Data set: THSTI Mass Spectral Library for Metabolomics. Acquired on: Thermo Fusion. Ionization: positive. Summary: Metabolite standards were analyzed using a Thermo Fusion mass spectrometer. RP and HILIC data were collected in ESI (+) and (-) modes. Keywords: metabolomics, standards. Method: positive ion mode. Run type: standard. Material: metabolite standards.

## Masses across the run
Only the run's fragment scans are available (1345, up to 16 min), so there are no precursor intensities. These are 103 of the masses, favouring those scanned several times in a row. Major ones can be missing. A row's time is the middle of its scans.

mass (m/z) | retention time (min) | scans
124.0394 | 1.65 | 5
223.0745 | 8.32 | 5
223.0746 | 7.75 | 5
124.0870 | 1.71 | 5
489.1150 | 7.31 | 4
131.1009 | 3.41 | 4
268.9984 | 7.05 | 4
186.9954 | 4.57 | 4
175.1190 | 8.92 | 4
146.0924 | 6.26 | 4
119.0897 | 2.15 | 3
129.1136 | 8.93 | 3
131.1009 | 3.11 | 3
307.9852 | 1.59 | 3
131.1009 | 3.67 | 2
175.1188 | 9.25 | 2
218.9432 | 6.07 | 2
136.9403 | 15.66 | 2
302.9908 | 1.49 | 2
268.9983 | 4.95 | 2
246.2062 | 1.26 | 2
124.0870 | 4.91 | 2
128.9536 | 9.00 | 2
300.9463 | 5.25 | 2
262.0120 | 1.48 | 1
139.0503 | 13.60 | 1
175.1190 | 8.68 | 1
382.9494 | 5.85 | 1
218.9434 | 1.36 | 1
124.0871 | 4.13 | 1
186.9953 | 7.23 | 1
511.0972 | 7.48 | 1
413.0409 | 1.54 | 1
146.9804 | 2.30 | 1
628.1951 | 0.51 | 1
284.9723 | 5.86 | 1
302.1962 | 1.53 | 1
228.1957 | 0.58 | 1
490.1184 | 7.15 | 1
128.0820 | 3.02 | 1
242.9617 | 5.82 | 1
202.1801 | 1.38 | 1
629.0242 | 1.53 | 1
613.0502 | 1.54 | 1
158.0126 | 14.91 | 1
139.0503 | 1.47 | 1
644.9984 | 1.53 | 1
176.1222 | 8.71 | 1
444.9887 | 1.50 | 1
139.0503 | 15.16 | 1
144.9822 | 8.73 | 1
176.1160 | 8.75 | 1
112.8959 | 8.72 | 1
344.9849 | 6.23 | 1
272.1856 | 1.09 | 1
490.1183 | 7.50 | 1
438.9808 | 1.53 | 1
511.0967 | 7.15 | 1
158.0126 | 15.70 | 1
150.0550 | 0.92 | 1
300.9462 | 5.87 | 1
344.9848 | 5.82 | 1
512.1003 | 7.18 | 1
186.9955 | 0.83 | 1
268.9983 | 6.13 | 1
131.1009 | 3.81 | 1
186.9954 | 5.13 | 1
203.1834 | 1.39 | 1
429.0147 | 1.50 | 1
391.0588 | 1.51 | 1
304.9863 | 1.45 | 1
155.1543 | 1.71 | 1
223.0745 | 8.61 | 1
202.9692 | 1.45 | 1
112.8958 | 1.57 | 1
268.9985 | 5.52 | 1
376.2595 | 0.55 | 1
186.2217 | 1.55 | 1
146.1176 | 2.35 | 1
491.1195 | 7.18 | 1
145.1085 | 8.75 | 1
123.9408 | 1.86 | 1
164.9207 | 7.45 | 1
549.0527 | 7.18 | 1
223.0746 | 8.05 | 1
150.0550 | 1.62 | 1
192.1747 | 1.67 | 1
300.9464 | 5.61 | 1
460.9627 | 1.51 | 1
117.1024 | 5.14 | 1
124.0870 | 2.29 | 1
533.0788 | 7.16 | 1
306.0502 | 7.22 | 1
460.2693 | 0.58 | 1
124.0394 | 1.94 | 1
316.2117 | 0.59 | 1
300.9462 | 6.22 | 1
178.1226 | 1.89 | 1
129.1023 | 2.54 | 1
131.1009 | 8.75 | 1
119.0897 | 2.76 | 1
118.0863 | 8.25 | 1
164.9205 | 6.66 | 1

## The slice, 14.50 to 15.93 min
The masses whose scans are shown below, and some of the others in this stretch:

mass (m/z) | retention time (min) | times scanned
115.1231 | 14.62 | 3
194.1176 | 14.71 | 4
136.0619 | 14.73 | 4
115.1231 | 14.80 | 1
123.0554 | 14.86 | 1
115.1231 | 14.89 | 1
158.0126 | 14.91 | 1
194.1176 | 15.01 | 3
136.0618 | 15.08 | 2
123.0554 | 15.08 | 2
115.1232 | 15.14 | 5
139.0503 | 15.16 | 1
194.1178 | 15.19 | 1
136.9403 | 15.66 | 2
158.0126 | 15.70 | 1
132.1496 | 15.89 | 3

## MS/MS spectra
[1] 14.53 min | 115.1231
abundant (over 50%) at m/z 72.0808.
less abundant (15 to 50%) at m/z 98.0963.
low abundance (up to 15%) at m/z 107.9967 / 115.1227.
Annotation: C6H15N2+; most likely C6H14N2 as [M+H]+. No structure assigned.
Ranked candidates for C6H14N2 [M+H]+: 2-ethylpiperazine, CCC1CNCCN1 (11%) | other (89%)
Annotated peaks: 72.0808: C4H10N+ loss of C2H5N | 98.0963: C6H12N+ loss of NH3 | 115.1227: precursor

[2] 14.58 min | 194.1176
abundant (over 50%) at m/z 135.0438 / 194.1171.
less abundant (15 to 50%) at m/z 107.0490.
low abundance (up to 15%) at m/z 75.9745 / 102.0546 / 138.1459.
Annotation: Ion formula C11H16NO2+; adduct and structure open.
Annotated peaks: 102.0546: C4H8NO2+ loss of C7H8 | 107.0490: C7H7O+ loss of C4H9NO | 135.0438: C8H7O2+ loss of C3H9N | 194.1171: precursor

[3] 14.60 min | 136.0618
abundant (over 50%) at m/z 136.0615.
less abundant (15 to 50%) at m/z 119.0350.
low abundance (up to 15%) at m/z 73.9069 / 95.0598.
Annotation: Ion formula C5H6N5+; adduct and structure open.
Annotated peaks: 119.0350: C5H3N4+ loss of NH3 | 136.0615: precursor

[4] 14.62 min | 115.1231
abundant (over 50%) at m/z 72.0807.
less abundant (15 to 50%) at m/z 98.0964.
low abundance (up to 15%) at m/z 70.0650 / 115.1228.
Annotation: Ion formula C6H15N2+; adduct and structure open.
Annotated peaks: 70.0650: C4H8N+ loss of C2H7N | 72.0807: C4H10N+ loss of C2H5N | 98.0964: C6H12N+ loss of NH3 | 115.1228: precursor

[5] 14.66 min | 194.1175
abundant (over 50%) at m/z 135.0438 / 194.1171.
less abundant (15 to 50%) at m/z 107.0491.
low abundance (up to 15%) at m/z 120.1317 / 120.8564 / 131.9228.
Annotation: Ion formula C11H16NO2+; adduct and structure open.
Annotated peaks: 107.0491: C7H7O+ loss of C4H9NO | 135.0438: C8H7O2+ loss of C3H9N | 194.1171: precursor

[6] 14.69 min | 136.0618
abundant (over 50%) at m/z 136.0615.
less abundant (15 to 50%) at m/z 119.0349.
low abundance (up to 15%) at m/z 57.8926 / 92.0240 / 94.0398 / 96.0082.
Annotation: Ion formula C5H6N5+; adduct and structure open. Class: Imidazopyrimidines.
Annotated peaks: 92.0240: C4H2N3+ loss of CH4N2 | 94.0398: C4H4N3+ loss of CH2N2 | 119.0349: C5H3N4+ loss of NH3 | 136.0615: precursor

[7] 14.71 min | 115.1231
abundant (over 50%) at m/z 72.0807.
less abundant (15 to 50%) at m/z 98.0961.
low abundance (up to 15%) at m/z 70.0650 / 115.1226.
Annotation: Ion formula C6H15N2+; adduct and structure open.
Annotated peaks: 70.0650: C4H8N+ loss of C2H7N | 72.0807: C4H10N+ loss of C2H5N | 98.0961: C6H12N+ loss of NH3 | 115.1226: precursor

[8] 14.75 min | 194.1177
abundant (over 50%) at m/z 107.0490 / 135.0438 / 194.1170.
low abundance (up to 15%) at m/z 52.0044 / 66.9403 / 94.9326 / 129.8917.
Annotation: Ion formula C11H16NO2+; adduct and structure open.
Annotated peaks: 107.0490: C7H7O+ loss of C4H9NO | 135.0438: C8H7O2+ loss of C3H9N | 194.1170: precursor

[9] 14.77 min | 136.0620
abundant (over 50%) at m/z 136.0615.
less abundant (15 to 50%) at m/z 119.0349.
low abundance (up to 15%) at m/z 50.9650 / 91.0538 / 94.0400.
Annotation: Ion formula C5H6N5+; adduct and structure open. Class: Imidazopyrimidines.
Annotated peaks: 94.0400: C4H4N3+ loss of CH2N2 | 119.0349: C5H3N4+ loss of NH3 | 136.0615: precursor

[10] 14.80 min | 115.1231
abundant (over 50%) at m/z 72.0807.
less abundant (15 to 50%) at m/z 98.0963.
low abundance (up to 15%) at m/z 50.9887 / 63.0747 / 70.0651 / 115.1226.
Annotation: Ion formula C6H15N2+; adduct and structure open.
Annotated peaks: 70.0651: C4H8N+ loss of C2H7N | 72.0807: C4H10N+ loss of C2H5N | 98.0963: C6H12N+ loss of NH3 | 115.1226: precursor

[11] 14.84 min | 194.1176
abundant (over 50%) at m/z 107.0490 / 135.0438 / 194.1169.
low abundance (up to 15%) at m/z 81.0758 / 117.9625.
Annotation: Ion formula C11H16NO2+; adduct and structure open.
Annotated peaks: 107.0490: C7H7O+ loss of C4H9NO | 135.0438: C8H7O2+ loss of C3H9N | 194.1169: precursor

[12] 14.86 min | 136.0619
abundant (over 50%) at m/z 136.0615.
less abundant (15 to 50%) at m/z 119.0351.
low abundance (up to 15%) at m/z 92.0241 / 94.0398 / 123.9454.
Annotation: Ion formula C5H6N5+; adduct and structure open.
Annotated peaks: 92.0241: C4H2N3+ loss of CH4N2 | 94.0398: C4H4N3+ loss of CH2N2 | 119.0351: C5H3N4+ loss of NH3 | 136.0615: precursor

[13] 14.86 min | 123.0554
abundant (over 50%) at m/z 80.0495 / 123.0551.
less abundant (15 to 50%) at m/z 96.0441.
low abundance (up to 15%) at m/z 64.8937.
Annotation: C6H7N2O+; most likely C6H6N2O as [M+H]+. No structure assigned.
Ranked candidates for C6H6N2O [M+H]+: Nicotinamide, NC(=O)c1cccnc1 (49%) | Isonicotinamide, NC(=O)c1ccncc1 (23%) | other (28%)
Annotated peaks: 80.0495: C5H6N+ loss of HNCO | 96.0441: C5H6NO+ loss of HCN | 123.0551: precursor

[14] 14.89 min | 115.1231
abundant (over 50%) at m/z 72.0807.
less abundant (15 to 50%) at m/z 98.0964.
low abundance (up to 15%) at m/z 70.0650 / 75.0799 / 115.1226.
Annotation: Ion formula C6H15N2+; adduct and structure open.
Annotated peaks: 70.0650: C4H8N+ loss of C2H7N | 72.0807: C4H10N+ loss of C2H5N | 98.0964: C6H12N+ loss of NH3 | 115.1226: precursor

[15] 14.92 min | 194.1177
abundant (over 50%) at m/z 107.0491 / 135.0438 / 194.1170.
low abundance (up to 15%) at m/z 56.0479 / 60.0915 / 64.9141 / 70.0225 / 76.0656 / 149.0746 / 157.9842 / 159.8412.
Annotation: Ion formula C11H16NO2+; adduct and structure open.
Annotated peaks: 107.0491: C7H7O+ loss of C4H9NO | 135.0438: C8H7O2+ loss of C3H9N | 194.1170: precursor

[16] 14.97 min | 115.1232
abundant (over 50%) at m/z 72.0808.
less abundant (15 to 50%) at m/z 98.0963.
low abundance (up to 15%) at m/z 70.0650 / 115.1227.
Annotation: Ion formula C6H15N2+; adduct and structure open.
Annotated peaks: 70.0650: C4H8N+ loss of C2H7N | 72.0808: C4H10N+ loss of C2H5N | 98.0963: C6H12N+ loss of NH3 | 115.1227: precursor

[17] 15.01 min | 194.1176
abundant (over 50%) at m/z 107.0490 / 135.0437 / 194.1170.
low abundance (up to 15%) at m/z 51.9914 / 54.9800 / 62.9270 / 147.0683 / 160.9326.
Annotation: Ion formula C11H16NO2+; adduct and structure open.
Annotated peaks: 107.0490: C7H7O+ loss of C4H9NO | 135.0437: C8H7O2+ loss of C3H9N | 194.1170: precursor

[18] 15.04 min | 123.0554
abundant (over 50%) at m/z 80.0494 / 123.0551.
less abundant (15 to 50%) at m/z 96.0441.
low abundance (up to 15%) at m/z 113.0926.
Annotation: C6H7N2O+; most likely C6H6N2O as [M+H]+. No structure assigned.
Ranked candidates for C6H6N2O [M+H]+: Nicotinamide, NC(=O)c1cccnc1 (49%) | Isonicotinamide, NC(=O)c1ccncc1 (22%) | other (29%)
Annotated peaks: 80.0494: C5H6N+ loss of HNCO | 96.0441: C5H6NO+ loss of HCN | 123.0551: precursor

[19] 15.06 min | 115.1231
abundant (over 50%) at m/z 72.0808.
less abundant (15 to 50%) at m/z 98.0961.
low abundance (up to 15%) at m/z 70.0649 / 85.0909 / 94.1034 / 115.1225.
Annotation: Ion formula C6H15N2+; adduct and structure open.
Annotated peaks: 70.0649: C4H8N+ loss of C2H7N | 72.0808: C4H10N+ loss of C2H5N | 98.0961: C6H12N+ loss of NH3 | 115.1225: precursor

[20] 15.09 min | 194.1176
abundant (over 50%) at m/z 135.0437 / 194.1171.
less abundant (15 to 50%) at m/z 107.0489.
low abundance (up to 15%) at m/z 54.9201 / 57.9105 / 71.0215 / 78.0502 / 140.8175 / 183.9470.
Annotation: Ion formula C11H16NO2+; adduct and structure open.
Annotated peaks: 107.0489: C7H7O+ loss of C4H9NO | 135.0437: C8H7O2+ loss of C3H9N | 194.1171: precursor

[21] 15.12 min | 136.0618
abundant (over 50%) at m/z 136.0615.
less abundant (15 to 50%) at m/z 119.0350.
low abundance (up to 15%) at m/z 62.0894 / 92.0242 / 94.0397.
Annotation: Ion formula C5H6N5+; adduct and structure open. Class: Imidazopyrimidines.
Annotated peaks: 92.0242: C4H2N3+ loss of CH4N2 | 94.0397: C4H4N3+ loss of CH2N2 | 119.0350: C5H3N4+ loss of NH3 | 136.0615: precursor

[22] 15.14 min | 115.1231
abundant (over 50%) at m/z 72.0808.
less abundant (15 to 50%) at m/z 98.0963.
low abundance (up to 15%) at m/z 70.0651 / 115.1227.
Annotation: Ion formula C6H15N2+; adduct and structure open.
Annotated peaks: 70.0651: C4H8N+ loss of C2H7N | 72.0808: C4H10N+ loss of C2H5N | 98.0963: C6H12N+ loss of NH3 | 115.1227: precursor

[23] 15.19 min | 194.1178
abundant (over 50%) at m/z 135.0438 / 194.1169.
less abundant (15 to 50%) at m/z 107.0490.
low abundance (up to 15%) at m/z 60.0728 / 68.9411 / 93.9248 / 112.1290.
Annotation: Ion formula C11H16NO2+; adduct and structure open.
Annotated peaks: 107.0490: C7H7O+ loss of C4H9NO | 135.0438: C8H7O2+ loss of C3H9N | 194.1169: precursor

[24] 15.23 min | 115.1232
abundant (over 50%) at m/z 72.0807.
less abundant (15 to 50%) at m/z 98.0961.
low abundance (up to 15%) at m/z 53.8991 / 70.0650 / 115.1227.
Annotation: Ion formula C6H15N2+; adduct and structure open.
Annotated peaks: 70.0650: C4H8N+ loss of C2H7N | 72.0807: C4H10N+ loss of C2H5N | 98.0961: C6H12N+ loss of NH3 | 115.1227: precursor

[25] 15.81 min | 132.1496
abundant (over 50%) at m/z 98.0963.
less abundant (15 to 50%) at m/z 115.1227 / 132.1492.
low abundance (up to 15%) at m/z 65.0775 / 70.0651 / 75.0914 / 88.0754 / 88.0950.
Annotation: Bis(3-aminopropyl)amine, NCCCNCCCN; C6H17N3, [M+H]+. No standard was run. Some main peaks are unassigned, so the spectrum may be mixed.

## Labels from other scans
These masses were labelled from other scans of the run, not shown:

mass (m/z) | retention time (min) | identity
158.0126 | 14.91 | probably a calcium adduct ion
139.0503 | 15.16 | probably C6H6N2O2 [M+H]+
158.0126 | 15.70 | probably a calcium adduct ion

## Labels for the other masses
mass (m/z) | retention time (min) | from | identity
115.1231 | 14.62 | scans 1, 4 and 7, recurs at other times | probably C6H14N2 [M+H]+ (perhaps background, or a peak's tail)
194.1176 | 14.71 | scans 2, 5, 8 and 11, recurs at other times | C11H16NO2+ (perhaps background, or a peak's tail)
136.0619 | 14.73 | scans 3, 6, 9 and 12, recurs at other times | C5H6N5+ (perhaps background, or a peak's tail)
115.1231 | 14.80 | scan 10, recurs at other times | C6H15N2+ (perhaps background, or a peak's tail)
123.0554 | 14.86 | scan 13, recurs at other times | probably C6H6N2O [M+H]+ (perhaps background, or a peak's tail)
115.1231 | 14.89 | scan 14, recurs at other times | C6H15N2+ (perhaps background, or a peak's tail)
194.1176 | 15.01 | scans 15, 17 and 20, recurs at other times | C11H16NO2+ (perhaps background, or a peak's tail)
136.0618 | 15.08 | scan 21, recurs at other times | C5H6N5+ (perhaps background, or a peak's tail)
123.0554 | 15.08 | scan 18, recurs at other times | probably C6H6N2O [M+H]+ (perhaps background, or a peak's tail)
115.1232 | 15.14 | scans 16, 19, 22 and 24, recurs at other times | C6H15N2+ (perhaps background, or a peak's tail)
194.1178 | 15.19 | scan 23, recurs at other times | C11H16NO2+ (perhaps background, or a peak's tail)
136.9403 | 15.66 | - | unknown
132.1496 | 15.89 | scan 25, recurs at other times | likely Bis(3-aminopropyl)amine, C6H17N3 [M+H]+ (the spectrum may be mixed), usually a lab contaminant (perhaps background, or a peak's tail)